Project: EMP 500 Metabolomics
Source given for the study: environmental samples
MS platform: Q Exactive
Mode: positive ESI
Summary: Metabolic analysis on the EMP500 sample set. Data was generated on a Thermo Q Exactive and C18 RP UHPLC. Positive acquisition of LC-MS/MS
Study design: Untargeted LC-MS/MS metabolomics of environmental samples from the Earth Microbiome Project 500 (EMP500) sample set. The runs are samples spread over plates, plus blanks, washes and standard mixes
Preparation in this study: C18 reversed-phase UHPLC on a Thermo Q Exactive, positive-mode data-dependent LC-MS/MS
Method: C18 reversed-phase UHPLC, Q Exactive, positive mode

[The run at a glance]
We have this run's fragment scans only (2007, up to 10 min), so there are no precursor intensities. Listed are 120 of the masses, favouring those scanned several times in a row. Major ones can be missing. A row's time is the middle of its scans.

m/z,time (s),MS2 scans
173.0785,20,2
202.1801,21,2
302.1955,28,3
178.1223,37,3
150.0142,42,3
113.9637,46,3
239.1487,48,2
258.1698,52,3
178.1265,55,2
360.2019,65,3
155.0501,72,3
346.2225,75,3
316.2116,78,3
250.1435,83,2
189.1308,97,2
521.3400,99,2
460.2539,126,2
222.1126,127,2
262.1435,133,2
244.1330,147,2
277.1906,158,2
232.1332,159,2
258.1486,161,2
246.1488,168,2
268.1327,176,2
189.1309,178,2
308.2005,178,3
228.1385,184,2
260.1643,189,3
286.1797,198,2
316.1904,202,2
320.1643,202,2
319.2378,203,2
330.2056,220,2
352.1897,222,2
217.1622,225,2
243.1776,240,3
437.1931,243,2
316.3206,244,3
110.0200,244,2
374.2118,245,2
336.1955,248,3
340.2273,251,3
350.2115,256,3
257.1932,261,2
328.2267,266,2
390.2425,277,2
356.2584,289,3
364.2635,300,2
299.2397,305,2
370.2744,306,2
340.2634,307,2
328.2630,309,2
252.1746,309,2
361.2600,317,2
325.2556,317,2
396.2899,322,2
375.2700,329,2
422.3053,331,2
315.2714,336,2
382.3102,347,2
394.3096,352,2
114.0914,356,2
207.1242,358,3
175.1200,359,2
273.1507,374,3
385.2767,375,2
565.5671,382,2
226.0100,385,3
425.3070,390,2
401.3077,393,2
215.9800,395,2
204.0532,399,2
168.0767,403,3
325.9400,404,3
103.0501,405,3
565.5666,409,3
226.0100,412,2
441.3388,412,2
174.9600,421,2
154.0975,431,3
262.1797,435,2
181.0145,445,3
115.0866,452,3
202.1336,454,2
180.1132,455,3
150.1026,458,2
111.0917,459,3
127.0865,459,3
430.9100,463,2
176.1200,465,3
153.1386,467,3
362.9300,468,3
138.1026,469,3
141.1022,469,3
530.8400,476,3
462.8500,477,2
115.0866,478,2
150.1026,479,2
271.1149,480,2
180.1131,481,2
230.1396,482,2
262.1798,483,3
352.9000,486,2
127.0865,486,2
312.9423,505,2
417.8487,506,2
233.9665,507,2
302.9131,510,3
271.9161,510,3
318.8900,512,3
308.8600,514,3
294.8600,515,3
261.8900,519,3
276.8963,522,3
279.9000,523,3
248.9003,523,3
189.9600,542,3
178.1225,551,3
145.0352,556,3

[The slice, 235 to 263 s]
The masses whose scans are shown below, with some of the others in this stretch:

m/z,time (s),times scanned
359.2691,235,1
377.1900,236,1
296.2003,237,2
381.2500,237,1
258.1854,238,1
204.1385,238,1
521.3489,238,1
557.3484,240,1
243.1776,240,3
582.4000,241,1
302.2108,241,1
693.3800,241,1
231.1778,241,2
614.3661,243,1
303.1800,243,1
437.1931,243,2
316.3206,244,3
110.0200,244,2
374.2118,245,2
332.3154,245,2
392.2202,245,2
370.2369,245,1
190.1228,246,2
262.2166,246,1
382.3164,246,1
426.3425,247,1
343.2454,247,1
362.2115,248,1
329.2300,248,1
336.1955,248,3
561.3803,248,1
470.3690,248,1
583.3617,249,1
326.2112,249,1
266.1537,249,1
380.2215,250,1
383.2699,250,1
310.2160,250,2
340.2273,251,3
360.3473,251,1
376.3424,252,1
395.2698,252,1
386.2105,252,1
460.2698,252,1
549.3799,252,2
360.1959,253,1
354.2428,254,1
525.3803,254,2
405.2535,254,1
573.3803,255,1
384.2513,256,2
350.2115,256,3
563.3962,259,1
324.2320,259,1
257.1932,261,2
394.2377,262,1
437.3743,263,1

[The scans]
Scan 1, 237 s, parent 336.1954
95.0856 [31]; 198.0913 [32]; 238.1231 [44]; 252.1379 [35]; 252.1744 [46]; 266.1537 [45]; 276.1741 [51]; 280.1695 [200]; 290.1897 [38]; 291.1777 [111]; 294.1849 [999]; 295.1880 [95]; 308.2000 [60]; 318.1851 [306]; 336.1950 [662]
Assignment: Tentative composition C22H26NO2+. Confidence 0.82.
Fragment ions:
  m/z 238.1231 C16H16NO+ (loss of C6H10O)
  m/z 252.1744 C18H22N+ (loss of C4H4O2)
  m/z 266.1537 C18H20NO+ (loss of C4H6O)
  m/z 276.1741 C20H22N+ (loss of C2H4O2)
  m/z 280.1695 C19H22NO+ (loss of C3H4O)
  m/z 294.1849 C20H24NO+ (loss of C2H2O)
  m/z 308.2000 C21H26NO+ (loss of CO)
  m/z 318.1851 C22H24NO+ (loss of H2O)
  m/z 336.1950 C22H26NO2+ (precursor)

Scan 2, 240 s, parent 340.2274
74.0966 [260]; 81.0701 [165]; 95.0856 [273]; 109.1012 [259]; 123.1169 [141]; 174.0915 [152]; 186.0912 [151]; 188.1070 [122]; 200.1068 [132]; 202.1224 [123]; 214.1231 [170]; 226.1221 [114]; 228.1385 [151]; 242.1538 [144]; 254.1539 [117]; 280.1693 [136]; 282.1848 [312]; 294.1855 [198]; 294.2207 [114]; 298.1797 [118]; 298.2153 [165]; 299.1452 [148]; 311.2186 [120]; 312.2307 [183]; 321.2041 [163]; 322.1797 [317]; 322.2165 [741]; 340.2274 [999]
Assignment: Likely formula C22H29NO2 ([M+H]+, ion C22H30NO2+). Confidence 0.85.
Fragment ions:
  m/z 74.0966 C4H12N+
  m/z 81.0701 C6H9+
  m/z 95.0856 C7H11+
  m/z 109.1012 C8H13+
  m/z 123.1169 C9H15+
  m/z 174.0915 C11H12NO+
  m/z 186.0912 C12H12NO+
  m/z 188.1070 C12H14NO+
  m/z 200.1068 C13H14NO+
  m/z 202.1224 C13H16NO+
  m/z 214.1231 C14H16NO+
  m/z 226.1221 C15H16NO+
  m/z 228.1385 C15H18NO+
  m/z 242.1538 C16H20NO+ (loss of C6H10O)
  m/z 254.1539 C17H20NO+ (loss of C5H10O)
  m/z 280.1693 C19H22NO+ (loss of C3H8O)
  m/z 282.1848 C19H24NO+ (loss of C3H6O)
  m/z 294.1855 C20H24NO+ (loss of C2H6O)
  m/z 294.2207 C21H28N+ (loss of CH2O2)
  m/z 298.1797 C19H24NO2+ (loss of C3H6)
  m/z 322.2165 C22H28NO+ (loss of H2O)
  m/z 340.2274 C22H30NO2+ (precursor)

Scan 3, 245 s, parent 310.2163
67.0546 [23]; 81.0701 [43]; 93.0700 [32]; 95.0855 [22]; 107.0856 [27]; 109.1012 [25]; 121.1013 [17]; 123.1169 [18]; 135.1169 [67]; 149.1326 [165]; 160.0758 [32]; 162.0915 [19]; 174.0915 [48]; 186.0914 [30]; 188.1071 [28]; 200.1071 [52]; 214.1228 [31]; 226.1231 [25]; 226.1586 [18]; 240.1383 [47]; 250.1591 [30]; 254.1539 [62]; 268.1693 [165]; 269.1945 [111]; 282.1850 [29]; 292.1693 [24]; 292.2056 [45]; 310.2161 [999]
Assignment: Tentative composition C21H28NO+. Confidence 0.85.
Fragment ions:
  m/z 67.0546 C5H7+
  m/z 81.0701 C6H9+
  m/z 93.0700 C7H9+
  m/z 95.0855 C7H11+
  m/z 107.0856 C8H11+
  m/z 109.1012 C8H13+
  m/z 121.1013 C9H13+
  m/z 123.1169 C9H15+
  m/z 135.1169 C10H15+
  m/z 149.1326 C11H17+
  m/z 160.0758 C10H10NO+
  m/z 162.0915 C10H12NO+
  m/z 174.0915 C11H12NO+
  m/z 186.0914 C12H12NO+
  m/z 188.1071 C12H14NO+
  m/z 200.1071 C13H14NO+
  m/z 214.1228 C14H16NO+ (loss of C7H12)
  m/z 226.1231 C15H16NO+ (loss of C6H12)
  m/z 226.1586 C16H20N+ (loss of C5H8O)
  m/z 240.1383 C16H18NO+ (loss of C5H10)
  m/z 250.1591 C18H20N+ (loss of C3H8O)
  m/z 254.1539 C17H20NO+ (loss of C4H8)
  m/z 268.1693 C18H22NO+ (loss of C3H6)
  m/z 282.1850 C19H24NO+ (loss of C2H4)
  m/z 292.2056 C21H26N+ (loss of H2O)
  m/z 310.2161 C21H28NO+ (precursor)

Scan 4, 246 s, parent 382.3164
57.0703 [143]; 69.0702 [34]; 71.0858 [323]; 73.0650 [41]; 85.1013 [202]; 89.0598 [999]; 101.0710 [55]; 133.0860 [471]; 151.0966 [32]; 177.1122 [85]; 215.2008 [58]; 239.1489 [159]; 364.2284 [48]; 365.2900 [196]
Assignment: [M+NH4]+ of C19H40O6; a weak lead is 3,6,9,12,15-Pentaoxatetracosan-1-ol, CCCCCCCCCOCCOCCOCCOCCOCCO or something close to it. Confidence 0.51. Likely class: Organooxygen compounds.
Fragment ions:
  m/z 57.0703 C4H9+
  m/z 71.0858 C5H11+
  m/z 73.0650 C4H9O+
  m/z 85.1013 C6H13+
  m/z 89.0598 C4H9O2+
  m/z 133.0860 C6H13O3+
  m/z 177.1122 C8H17O4+
  m/z 239.1489 C10H23O6+
  m/z 365.2900 C19H41O6+ (loss of NH3)
Structure candidates for C19H40O6 [M+NH4]+, most likely first:
  3,6,9,12,15-Pentaoxatetracosan-1-ol, CCCCCCCCCOCCOCCOCCOCCOCCO (0.37)
  CCC(C)CCCCCOCCOCCOCCOCCOCCO (0.07)
  CCCCCCC(C)COCCOCCOCCOCCOCCO (0.07)
  CCCC(C)CCCCOCCOCCOCCOCCOCCO (0.05)
  CCCCCC(C)CCOCCOCCOCCOCCOCCO (0.05)
  none of these (0.39)

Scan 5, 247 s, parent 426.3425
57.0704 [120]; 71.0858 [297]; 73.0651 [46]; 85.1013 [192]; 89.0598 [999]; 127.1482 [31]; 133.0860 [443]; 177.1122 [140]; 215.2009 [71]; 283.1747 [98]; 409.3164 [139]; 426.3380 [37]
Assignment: [M+NH4]+ of C21H44O7; a weak lead is CCCCCCCCCOCCOCCOCCOCCOCCOCCO or something close to it. Confidence 0.51. Likely class: Organooxygen compounds.
Fragment ions:
  m/z 57.0704 C4H9+
  m/z 71.0858 C5H11+
  m/z 73.0651 C4H9O+
  m/z 85.1013 C6H13+
  m/z 89.0598 C4H9O2+
  m/z 133.0860 C6H13O3+
  m/z 177.1122 C8H17O4+
  m/z 215.2009 C13H27O2+
  m/z 283.1747 C12H27O7+
  m/z 409.3164 C21H45O7+ (loss of NH3)
  m/z 426.3380 C21H48NO7+ (precursor)
Structure candidates for C21H44O7 [M+NH4]+, most likely first:
  CCCCCCCCCOCCOCCOCCOCCOCCOCCO (0.37)
  CC(C)CCCCCCOCCOCCOCCOCCOCCOCCO (in silico) (0.04)
  none of these (0.59)

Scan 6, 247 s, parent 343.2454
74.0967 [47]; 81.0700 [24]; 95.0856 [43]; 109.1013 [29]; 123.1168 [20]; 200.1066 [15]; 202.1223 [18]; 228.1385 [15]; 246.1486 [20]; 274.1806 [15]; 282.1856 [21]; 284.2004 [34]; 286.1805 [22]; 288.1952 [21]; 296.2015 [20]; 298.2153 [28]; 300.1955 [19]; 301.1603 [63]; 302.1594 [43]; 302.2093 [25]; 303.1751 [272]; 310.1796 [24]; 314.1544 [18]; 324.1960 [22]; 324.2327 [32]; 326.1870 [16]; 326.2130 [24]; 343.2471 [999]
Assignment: Composition C17H36NaO5+; not identified further. Another ion of the same compound would help confirm this.

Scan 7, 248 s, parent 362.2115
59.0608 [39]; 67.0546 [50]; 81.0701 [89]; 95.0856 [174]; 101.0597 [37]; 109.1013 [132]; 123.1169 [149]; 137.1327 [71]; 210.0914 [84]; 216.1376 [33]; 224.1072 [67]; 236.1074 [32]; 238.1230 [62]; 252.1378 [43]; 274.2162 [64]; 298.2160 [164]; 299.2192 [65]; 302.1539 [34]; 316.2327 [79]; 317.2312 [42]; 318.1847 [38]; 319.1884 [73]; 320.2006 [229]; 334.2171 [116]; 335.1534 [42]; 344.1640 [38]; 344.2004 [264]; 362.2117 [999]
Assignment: Tentative composition C24H28NO2+. Confidence 0.51.
Fragment ions:
  m/z 67.0546 C5H7+
  m/z 81.0701 C6H9+
  m/z 95.0856 C7H11+
  m/z 101.0597 C5H9O2+
  m/z 109.1013 C8H13+
  m/z 123.1169 C9H15+
  m/z 137.1327 C10H17+
  m/z 210.0914 C14H12NO+
  m/z 216.1376 C14H18NO+
  m/z 224.1072 C15H14NO+
  m/z 236.1074 C16H14NO+
  m/z 238.1230 C16H16NO+
  m/z 252.1378 C17H18NO+
  m/z 302.1539 C21H20NO+ (loss of C3H8O)
  m/z 318.1847 C22H24NO+ (loss of C2H4O)
  m/z 320.2006 C22H26NO+ (loss of C2H2O)
  m/z 334.2171 C23H28NO+ (loss of CO)
  m/z 344.2004 C24H26NO+ (loss of H2O)
  m/z 362.2117 C24H28NO2+ (precursor)

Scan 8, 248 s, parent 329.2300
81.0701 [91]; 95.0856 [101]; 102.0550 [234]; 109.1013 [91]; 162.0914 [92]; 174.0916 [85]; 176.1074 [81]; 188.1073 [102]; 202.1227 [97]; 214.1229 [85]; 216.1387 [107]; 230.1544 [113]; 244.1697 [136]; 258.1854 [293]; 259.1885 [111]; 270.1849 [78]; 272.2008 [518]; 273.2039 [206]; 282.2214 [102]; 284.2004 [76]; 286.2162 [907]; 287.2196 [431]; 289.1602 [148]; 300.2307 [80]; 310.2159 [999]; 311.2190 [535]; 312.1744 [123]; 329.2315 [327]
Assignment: Tentative composition C21H30NO2+. The selected precursor is its M+1 isotope peak. Confidence 0.77.

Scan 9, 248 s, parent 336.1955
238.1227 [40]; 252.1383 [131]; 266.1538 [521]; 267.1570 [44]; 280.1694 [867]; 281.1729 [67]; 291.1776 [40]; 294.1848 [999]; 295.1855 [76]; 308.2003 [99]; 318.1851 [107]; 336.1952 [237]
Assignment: Tentative composition C22H26NO2+. Confidence 0.82.
Fragment ions:
  m/z 238.1227 C16H16NO+ (loss of C6H10O)
  m/z 252.1383 C17H18NO+ (loss of C5H8O)
  m/z 266.1538 C18H20NO+ (loss of C4H6O)
  m/z 280.1694 C19H22NO+ (loss of C3H4O)
  m/z 294.1848 C20H24NO+ (loss of C2H2O)
  m/z 308.2003 C21H26NO+ (loss of CO)
  m/z 318.1851 C22H24NO+ (loss of H2O)
  m/z 336.1952 C22H26NO2+ (precursor)

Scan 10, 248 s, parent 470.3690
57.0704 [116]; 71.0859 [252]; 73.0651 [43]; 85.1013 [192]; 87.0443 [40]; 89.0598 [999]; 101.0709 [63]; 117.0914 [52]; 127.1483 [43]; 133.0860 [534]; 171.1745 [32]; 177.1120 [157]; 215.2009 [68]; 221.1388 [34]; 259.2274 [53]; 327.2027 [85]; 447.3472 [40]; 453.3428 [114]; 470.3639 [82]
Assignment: [M+NH4]+ of C23H48O8; best candidate, uncertain: CCCCCCCCCOCCOCCOCCOCCOCCOCCOCCO. Confidence 0.61. Likely class: Organooxygen compounds.
Fragment ions:
  m/z 57.0704 C4H9+
  m/z 71.0859 C5H11+
  m/z 73.0651 C4H9O+
  m/z 85.1013 C6H13+
  m/z 89.0598 C4H9O2+
  m/z 117.0914 C6H13O2+
  m/z 127.1483 C9H19+
  m/z 133.0860 C6H13O3+
  m/z 177.1120 C8H17O4+
  m/z 215.2009 C13H27O2+
  m/z 327.2027 C14H31O8+
  m/z 453.3428 C23H49O8+ (loss of NH3)
  m/z 470.3639 C23H52NO8+ (precursor)
Structure candidates for C23H48O8 [M+NH4]+, most likely first:
  CCCCCCCCCOCCOCCOCCOCCOCCOCCOCCO (0.61)
  none of these (0.39)

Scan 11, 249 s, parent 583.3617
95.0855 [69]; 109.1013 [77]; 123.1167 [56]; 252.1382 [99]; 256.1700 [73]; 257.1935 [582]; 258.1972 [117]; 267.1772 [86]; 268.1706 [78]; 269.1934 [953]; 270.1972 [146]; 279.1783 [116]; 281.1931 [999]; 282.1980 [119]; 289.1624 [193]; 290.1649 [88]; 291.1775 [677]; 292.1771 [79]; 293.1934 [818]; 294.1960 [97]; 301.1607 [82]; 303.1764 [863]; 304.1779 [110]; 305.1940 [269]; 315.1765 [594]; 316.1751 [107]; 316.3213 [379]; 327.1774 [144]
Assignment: By mass alone: 123.1167 C9H15+, 109.1013 C8H13+, 95.0855 C7H11+.

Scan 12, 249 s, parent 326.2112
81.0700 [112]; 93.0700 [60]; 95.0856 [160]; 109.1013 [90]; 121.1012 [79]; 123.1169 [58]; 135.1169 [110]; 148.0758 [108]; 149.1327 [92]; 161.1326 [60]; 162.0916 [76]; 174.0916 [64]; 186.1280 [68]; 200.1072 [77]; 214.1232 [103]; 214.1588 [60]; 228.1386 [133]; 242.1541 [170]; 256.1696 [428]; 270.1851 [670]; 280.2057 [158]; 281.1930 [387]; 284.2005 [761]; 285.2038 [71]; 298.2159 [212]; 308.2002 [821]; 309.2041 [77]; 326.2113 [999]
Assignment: Composition C21H28NO2+; not identified further. Confidence 0.99.
Fragment ions:
  m/z 81.0700 C6H9+
  m/z 93.0700 C7H9+
  m/z 95.0856 C7H11+
  m/z 109.1013 C8H13+
  m/z 121.1012 C9H13+
  m/z 123.1169 C9H15+
  m/z 135.1169 C10H15+
  m/z 148.0758 C9H10NO+
  m/z 149.1327 C11H17+
  m/z 161.1326 C12H17+
  m/z 162.0916 C10H12NO+
  m/z 174.0916 C11H12NO+
  m/z 186.1280 C13H16N+
  m/z 200.1072 C13H14NO+
  m/z 214.1232 C14H16NO+
  m/z 214.1588 C15H20N+
  m/z 228.1386 C15H18NO+ (loss of C6H10O)
  m/z 242.1541 C16H20NO+ (loss of C5H8O)
  m/z 256.1696 C17H22NO+ (loss of C4H6O)
  m/z 270.1851 C18H24NO+ (loss of C3H4O)
  m/z 280.2057 C20H26N+ (loss of CH2O2)
  m/z 284.2005 C19H26NO+ (loss of C2H2O)
  m/z 298.2159 C20H28NO+ (loss of CO)
  m/z 308.2002 C21H26NO+ (loss of H2O)
  m/z 326.2113 C21H28NO2+ (precursor)

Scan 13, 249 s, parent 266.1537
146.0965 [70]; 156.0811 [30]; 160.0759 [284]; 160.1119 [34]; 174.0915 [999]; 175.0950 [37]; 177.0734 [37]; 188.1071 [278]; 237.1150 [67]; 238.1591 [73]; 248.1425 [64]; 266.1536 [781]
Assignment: Composition C18H20NO+; not identified further. Confidence 1.00.
Fragment ions:
  m/z 146.0965 C10H12N+
  m/z 160.0759 C10H10NO+
  m/z 174.0915 C11H12NO+ (loss of C7H8)
  m/z 188.1071 C12H14NO+ (loss of C6H6)
  m/z 238.1591 C17H20N+ (loss of CO)
  m/z 248.1425 C18H18N+ (loss of H2O)
  m/z 266.1536 C18H20NO+ (precursor)

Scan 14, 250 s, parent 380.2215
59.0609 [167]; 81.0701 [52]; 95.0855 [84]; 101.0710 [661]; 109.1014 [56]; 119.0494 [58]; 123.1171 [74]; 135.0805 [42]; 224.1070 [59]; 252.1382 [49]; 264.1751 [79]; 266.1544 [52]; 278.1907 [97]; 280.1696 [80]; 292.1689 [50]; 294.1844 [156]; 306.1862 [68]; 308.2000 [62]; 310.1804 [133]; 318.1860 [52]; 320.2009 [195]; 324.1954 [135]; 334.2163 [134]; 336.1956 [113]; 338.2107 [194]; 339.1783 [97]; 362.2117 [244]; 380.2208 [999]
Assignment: Mass differences fit H2O to 362.2117, C2H2O to 338.2107, CH2O2 to 334.2163, C2H4O2 to 320.2009. By mass alone: 135.0805 C9H11O+, 123.1171 C9H15+, 109.1014 C8H13+, 101.0710 C4H9N2O+, 95.0855 C7H11+, 81.0701 C6H9+, 59.0609 C2H7N2+.

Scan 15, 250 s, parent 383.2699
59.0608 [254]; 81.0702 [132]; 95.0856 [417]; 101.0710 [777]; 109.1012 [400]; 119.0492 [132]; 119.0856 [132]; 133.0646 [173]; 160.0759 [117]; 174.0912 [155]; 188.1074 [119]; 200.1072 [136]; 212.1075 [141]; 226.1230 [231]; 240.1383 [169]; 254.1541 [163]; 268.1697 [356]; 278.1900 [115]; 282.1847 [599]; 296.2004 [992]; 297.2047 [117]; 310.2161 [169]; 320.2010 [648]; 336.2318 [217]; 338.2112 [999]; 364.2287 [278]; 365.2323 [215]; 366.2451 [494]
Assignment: Mass differences fit C2H7N to 338.2112. Candidate ion formulas, none certain: C24H35N2O2+, score 0.89. Top candidate: [M+H]+ of C24H34N2O2. If C24H35N2O2+: assigned product ions: 338.2112 C22H28NO2+, 336.2318 C23H30NO+, 320.2010 C22H26NO+, 310.2161 C21H28NO+, 296.2004 C20H26NO+, 282.1847 C19H24NO+, 278.1900 C20H24N+, 268.1697 C18H22NO+, 254.1541 C17H20NO+, 240.1383 C16H18NO+, 226.1230 C15H16NO+, 212.1075 C14H14NO+, 200.1072 C13H14NO+, 188.1074 C12H14NO+, 174.0912 C11H12NO+, 160.0759 C10H10NO+, 133.0646 C9H9O+, 119.0856 C9H11+, 119.0492 C8H7O+, 109.1012 C8H13+, 101.0710 C4H9N2O+, 95.0856 C7H11+, 81.0702 C6H9+, 59.0608 C2H7N2+.

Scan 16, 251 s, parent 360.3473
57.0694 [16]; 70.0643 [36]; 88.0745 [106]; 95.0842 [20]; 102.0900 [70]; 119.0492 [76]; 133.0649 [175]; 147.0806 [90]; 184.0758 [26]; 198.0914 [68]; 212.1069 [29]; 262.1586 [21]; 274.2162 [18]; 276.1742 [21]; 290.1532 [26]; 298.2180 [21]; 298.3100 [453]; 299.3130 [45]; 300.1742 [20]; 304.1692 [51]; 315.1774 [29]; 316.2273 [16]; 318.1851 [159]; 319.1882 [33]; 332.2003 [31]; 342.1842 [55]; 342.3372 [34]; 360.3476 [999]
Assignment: Tentative composition C21H46NO3+.

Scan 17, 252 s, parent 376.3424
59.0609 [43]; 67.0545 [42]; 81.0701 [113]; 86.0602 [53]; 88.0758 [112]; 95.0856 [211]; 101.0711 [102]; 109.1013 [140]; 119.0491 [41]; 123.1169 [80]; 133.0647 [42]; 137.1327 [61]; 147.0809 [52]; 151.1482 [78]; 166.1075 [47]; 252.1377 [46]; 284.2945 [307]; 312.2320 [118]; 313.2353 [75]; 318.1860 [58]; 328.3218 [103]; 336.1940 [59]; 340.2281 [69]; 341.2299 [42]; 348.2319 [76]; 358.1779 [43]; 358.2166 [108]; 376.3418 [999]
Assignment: Tentative composition C21H46NO4+. Confidence 0.85.
Fragment ions:
  m/z 67.0545 C5H7+
  m/z 81.0701 C6H9+
  m/z 86.0602 C4H8NO+
  m/z 88.0758 C4H10NO+
  m/z 95.0856 C7H11+
  m/z 109.1013 C8H13+
  m/z 123.1169 C9H15+
  m/z 137.1327 C10H17+
  m/z 151.1482 C11H19+
  m/z 166.1075 C6H16NO4+
  m/z 284.2945 C18H38NO+ (loss of C3H8O3)
  m/z 328.3218 C20H42NO2+ (loss of CH4O2)
  m/z 376.3418 C21H46NO4+ (precursor)

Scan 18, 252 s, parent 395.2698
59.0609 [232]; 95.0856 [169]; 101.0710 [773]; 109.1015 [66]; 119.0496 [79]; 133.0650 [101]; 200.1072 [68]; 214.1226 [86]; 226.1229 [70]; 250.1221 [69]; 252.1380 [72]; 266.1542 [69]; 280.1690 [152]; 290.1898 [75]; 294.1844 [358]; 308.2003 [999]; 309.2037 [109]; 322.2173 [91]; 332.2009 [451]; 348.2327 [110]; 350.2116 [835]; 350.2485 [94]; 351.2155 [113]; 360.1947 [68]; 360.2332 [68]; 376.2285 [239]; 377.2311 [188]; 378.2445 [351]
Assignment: Likely formula C25H34N2O2 ([M+H]+, ion C25H35N2O2+). Confidence 0.75.
Fragment ions:
  m/z 59.0609 C2H7N2+
  m/z 95.0856 C7H11+
  m/z 101.0710 C4H9N2O+
  m/z 109.1015 C8H13+
  m/z 119.0496 C8H7O+
  m/z 133.0650 C9H9O+
  m/z 200.1072 C13H14NO+
  m/z 214.1226 C14H16NO+
  m/z 226.1229 C15H16NO+
  m/z 250.1221 C17H16NO+
  m/z 252.1380 C17H18NO+
  m/z 266.1542 C18H20NO+
  m/z 280.1690 C19H22NO+
  m/z 290.1898 C21H24N+
  m/z 294.1844 C20H24NO+
  m/z 308.2003 C21H26NO+ (loss of C4H9NO)
  m/z 322.2173 C22H28NO+ (loss of C3H7NO)
  m/z 332.2009 C23H26NO+
  m/z 348.2327 C24H30NO+ (loss of CH5NO)
  m/z 350.2116 C23H28NO2+ (loss of C2H7N)
  m/z 350.2485 C24H32NO+ (loss of CH3NO)
  m/z 360.2332 C25H30NO+ (loss of H2O + NH3)
  m/z 378.2445 C25H32NO2+ (loss of NH3)

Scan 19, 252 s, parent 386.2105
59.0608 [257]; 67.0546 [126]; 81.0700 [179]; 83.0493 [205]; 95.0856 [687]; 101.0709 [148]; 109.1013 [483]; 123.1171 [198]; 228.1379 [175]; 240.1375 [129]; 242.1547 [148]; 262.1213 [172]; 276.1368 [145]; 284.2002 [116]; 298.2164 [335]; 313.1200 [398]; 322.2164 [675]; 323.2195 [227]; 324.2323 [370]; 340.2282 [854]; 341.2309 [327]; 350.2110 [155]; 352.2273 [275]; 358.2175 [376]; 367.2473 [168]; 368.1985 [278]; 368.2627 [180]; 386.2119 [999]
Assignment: By mass alone: 123.1171 C9H15+, 109.1013 C8H13+, 101.0709 C4H9N2O+, 95.0856 C7H11+, 83.0493 C5H7O+, 81.0700 C6H9+, 67.0546 C5H7+, 59.0608 C2H7N2+.

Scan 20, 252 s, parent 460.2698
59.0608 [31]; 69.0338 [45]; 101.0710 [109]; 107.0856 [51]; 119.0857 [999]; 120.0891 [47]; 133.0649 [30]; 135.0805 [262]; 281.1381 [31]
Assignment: Likely formula C26H34O6 ([M+NH4]+, ion C26H38NO6+). A better scan would help confirm this. Confidence 0.76.
Fragment ions:
  m/z 69.0338 C4H5O+
  m/z 107.0856 C8H11+
  m/z 119.0857 C9H11+
  m/z 135.0805 C9H11O+

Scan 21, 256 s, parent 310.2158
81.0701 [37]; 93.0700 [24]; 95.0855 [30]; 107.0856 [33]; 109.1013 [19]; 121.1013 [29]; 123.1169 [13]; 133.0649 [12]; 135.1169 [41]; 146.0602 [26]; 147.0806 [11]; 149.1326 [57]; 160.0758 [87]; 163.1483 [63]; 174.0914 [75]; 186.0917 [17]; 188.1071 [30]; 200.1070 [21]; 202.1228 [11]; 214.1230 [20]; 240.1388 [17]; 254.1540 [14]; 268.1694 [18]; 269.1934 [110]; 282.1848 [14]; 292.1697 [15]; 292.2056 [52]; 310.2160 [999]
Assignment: Tentative composition C21H28NO+. Confidence 0.85.
Fragment ions:
  m/z 81.0701 C6H9+
  m/z 93.0700 C7H9+
  m/z 95.0855 C7H11+
  m/z 107.0856 C8H11+
  m/z 109.1013 C8H13+
  m/z 121.1013 C9H13+
  m/z 123.1169 C9H15+
  m/z 133.0649 C9H9O+
  m/z 135.1169 C10H15+
  m/z 146.0602 C9H8NO+
  m/z 147.0806 C10H11O+
  m/z 149.1326 C11H17+
  m/z 160.0758 C10H10NO+
  m/z 163.1483 C12H19+
  m/z 174.0914 C11H12NO+
  m/z 186.0917 C12H12NO+
  m/z 188.1071 C12H14NO+
  m/z 200.1070 C13H14NO+
  m/z 202.1228 C13H16NO+
  m/z 214.1230 C14H16NO+ (loss of C7H12)
  m/z 240.1388 C16H18NO+ (loss of C5H10)
  m/z 254.1540 C17H20NO+ (loss of C4H8)
  m/z 268.1694 C18H22NO+ (loss of C3H6)
  m/z 282.1848 C19H24NO+ (loss of C2H4)
  m/z 292.2056 C21H26N+ (loss of H2O)
  m/z 310.2160 C21H28NO+ (precursor)

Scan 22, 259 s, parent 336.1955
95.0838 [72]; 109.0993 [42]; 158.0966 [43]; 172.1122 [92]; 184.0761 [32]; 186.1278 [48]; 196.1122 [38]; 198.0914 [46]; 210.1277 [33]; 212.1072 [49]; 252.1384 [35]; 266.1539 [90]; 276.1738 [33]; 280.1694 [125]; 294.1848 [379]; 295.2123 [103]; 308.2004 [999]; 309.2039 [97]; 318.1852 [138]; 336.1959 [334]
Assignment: Composition C22H26NO2+; not identified further. Confidence 0.96.
Fragment ions:
  m/z 158.0966 C11H12N+
  m/z 172.1122 C12H14N+
  m/z 186.1278 C13H16N+
  m/z 198.0914 C13H12NO+
  m/z 212.1072 C14H14NO+
  m/z 266.1539 C18H20NO+ (loss of C4H6O)
  m/z 280.1694 C19H22NO+ (loss of C3H4O)
  m/z 294.1848 C20H24NO+ (loss of C2H2O)
  m/z 308.2004 C21H26NO+ (loss of CO)
  m/z 318.1852 C22H24NO+ (loss of H2O)
  m/z 336.1959 C22H26NO2+ (precursor)

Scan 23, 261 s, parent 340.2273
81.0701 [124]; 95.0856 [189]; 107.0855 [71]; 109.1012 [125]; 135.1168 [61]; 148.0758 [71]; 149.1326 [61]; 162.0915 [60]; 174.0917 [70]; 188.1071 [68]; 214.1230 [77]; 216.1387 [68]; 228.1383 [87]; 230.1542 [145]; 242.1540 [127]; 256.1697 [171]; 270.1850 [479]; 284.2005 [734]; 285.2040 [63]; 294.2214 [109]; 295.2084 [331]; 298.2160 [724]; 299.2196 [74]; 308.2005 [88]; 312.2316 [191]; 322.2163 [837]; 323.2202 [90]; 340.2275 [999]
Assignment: Composition C22H30NO2+; not identified further. Confidence 0.99.
Fragment ions:
  m/z 81.0701 C6H9+
  m/z 95.0856 C7H11+
  m/z 107.0855 C8H11+
  m/z 109.1012 C8H13+
  m/z 135.1168 C10H15+
  m/z 148.0758 C9H10NO+
  m/z 149.1326 C11H17+
  m/z 162.0915 C10H12NO+
  m/z 174.0917 C11H12NO+
  m/z 188.1071 C12H14NO+
  m/z 214.1230 C14H16NO+
  m/z 216.1387 C14H18NO+
  m/z 228.1383 C15H18NO+
  m/z 230.1542 C15H20NO+
  m/z 242.1540 C16H20NO+ (loss of C6H10O)
  m/z 256.1697 C17H22NO+ (loss of C5H8O)
  m/z 270.1850 C18H24NO+ (loss of C4H6O)
  m/z 284.2005 C19H26NO+ (loss of C3H4O)
  m/z 294.2214 C21H28N+ (loss of CH2O2)
  m/z 298.2160 C20H28NO+ (loss of C2H2O)
  m/z 308.2005 C21H26NO+ (loss of CH4O)
  m/z 312.2316 C21H30NO+ (loss of CO)
  m/z 322.2163 C22H28NO+ (loss of H2O)
  m/z 340.2275 C22H30NO2+ (precursor)

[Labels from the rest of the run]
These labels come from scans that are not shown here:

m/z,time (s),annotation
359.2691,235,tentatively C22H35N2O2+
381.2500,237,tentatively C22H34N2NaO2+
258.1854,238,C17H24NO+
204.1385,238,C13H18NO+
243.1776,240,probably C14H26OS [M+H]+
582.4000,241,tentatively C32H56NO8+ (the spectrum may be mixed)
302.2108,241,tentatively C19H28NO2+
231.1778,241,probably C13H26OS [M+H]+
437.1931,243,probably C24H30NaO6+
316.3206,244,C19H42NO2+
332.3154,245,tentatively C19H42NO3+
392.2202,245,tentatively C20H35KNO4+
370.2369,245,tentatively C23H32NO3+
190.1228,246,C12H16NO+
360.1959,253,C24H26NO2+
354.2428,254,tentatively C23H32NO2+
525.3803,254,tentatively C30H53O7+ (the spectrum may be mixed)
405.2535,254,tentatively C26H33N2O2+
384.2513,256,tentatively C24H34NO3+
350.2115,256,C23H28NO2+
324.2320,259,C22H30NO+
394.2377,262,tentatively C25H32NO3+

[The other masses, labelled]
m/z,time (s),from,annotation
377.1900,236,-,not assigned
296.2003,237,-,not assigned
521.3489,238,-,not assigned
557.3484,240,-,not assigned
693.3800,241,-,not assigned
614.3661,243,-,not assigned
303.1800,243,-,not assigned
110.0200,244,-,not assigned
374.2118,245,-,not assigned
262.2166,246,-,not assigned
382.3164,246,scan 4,"tentatively 3,6,9,12,15-Pentaoxatetracosan-1-ol or an isomer, C19H40O6 [M+NH4]+, usually a lab contaminant"
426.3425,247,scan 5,"tentatively CCCCCCCCCOCCOCCOCCOCCOCCOCCO or an isomer, C21H44O7 [M+NH4]+, usually a lab contaminant"
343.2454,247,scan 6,probably C17H36NaO5+
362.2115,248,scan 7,tentatively C24H28NO2+
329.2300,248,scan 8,perhaps an isotope peak of C21H30NO2+
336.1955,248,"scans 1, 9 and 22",tentatively C22H26NO2+
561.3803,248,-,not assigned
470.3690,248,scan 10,"tentatively CCCCCCCCCOCCOCCOCCOCCOCCOCCOCCO, C23H48O8 [M+NH4]+, usually a lab contaminant"
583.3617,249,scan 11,not assigned
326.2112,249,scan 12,C21H28NO2+
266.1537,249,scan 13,C18H20NO+
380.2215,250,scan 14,not assigned
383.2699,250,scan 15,not assigned
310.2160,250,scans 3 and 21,tentatively C21H28NO+
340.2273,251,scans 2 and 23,probably C22H29NO2 [M+H]+
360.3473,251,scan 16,tentatively C21H46NO3+
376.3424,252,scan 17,tentatively C21H46NO4+
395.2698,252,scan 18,probably C25H34N2O2 [M+H]+
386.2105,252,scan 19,not assigned
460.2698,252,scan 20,probably C26H34O6 [M+NH4]+
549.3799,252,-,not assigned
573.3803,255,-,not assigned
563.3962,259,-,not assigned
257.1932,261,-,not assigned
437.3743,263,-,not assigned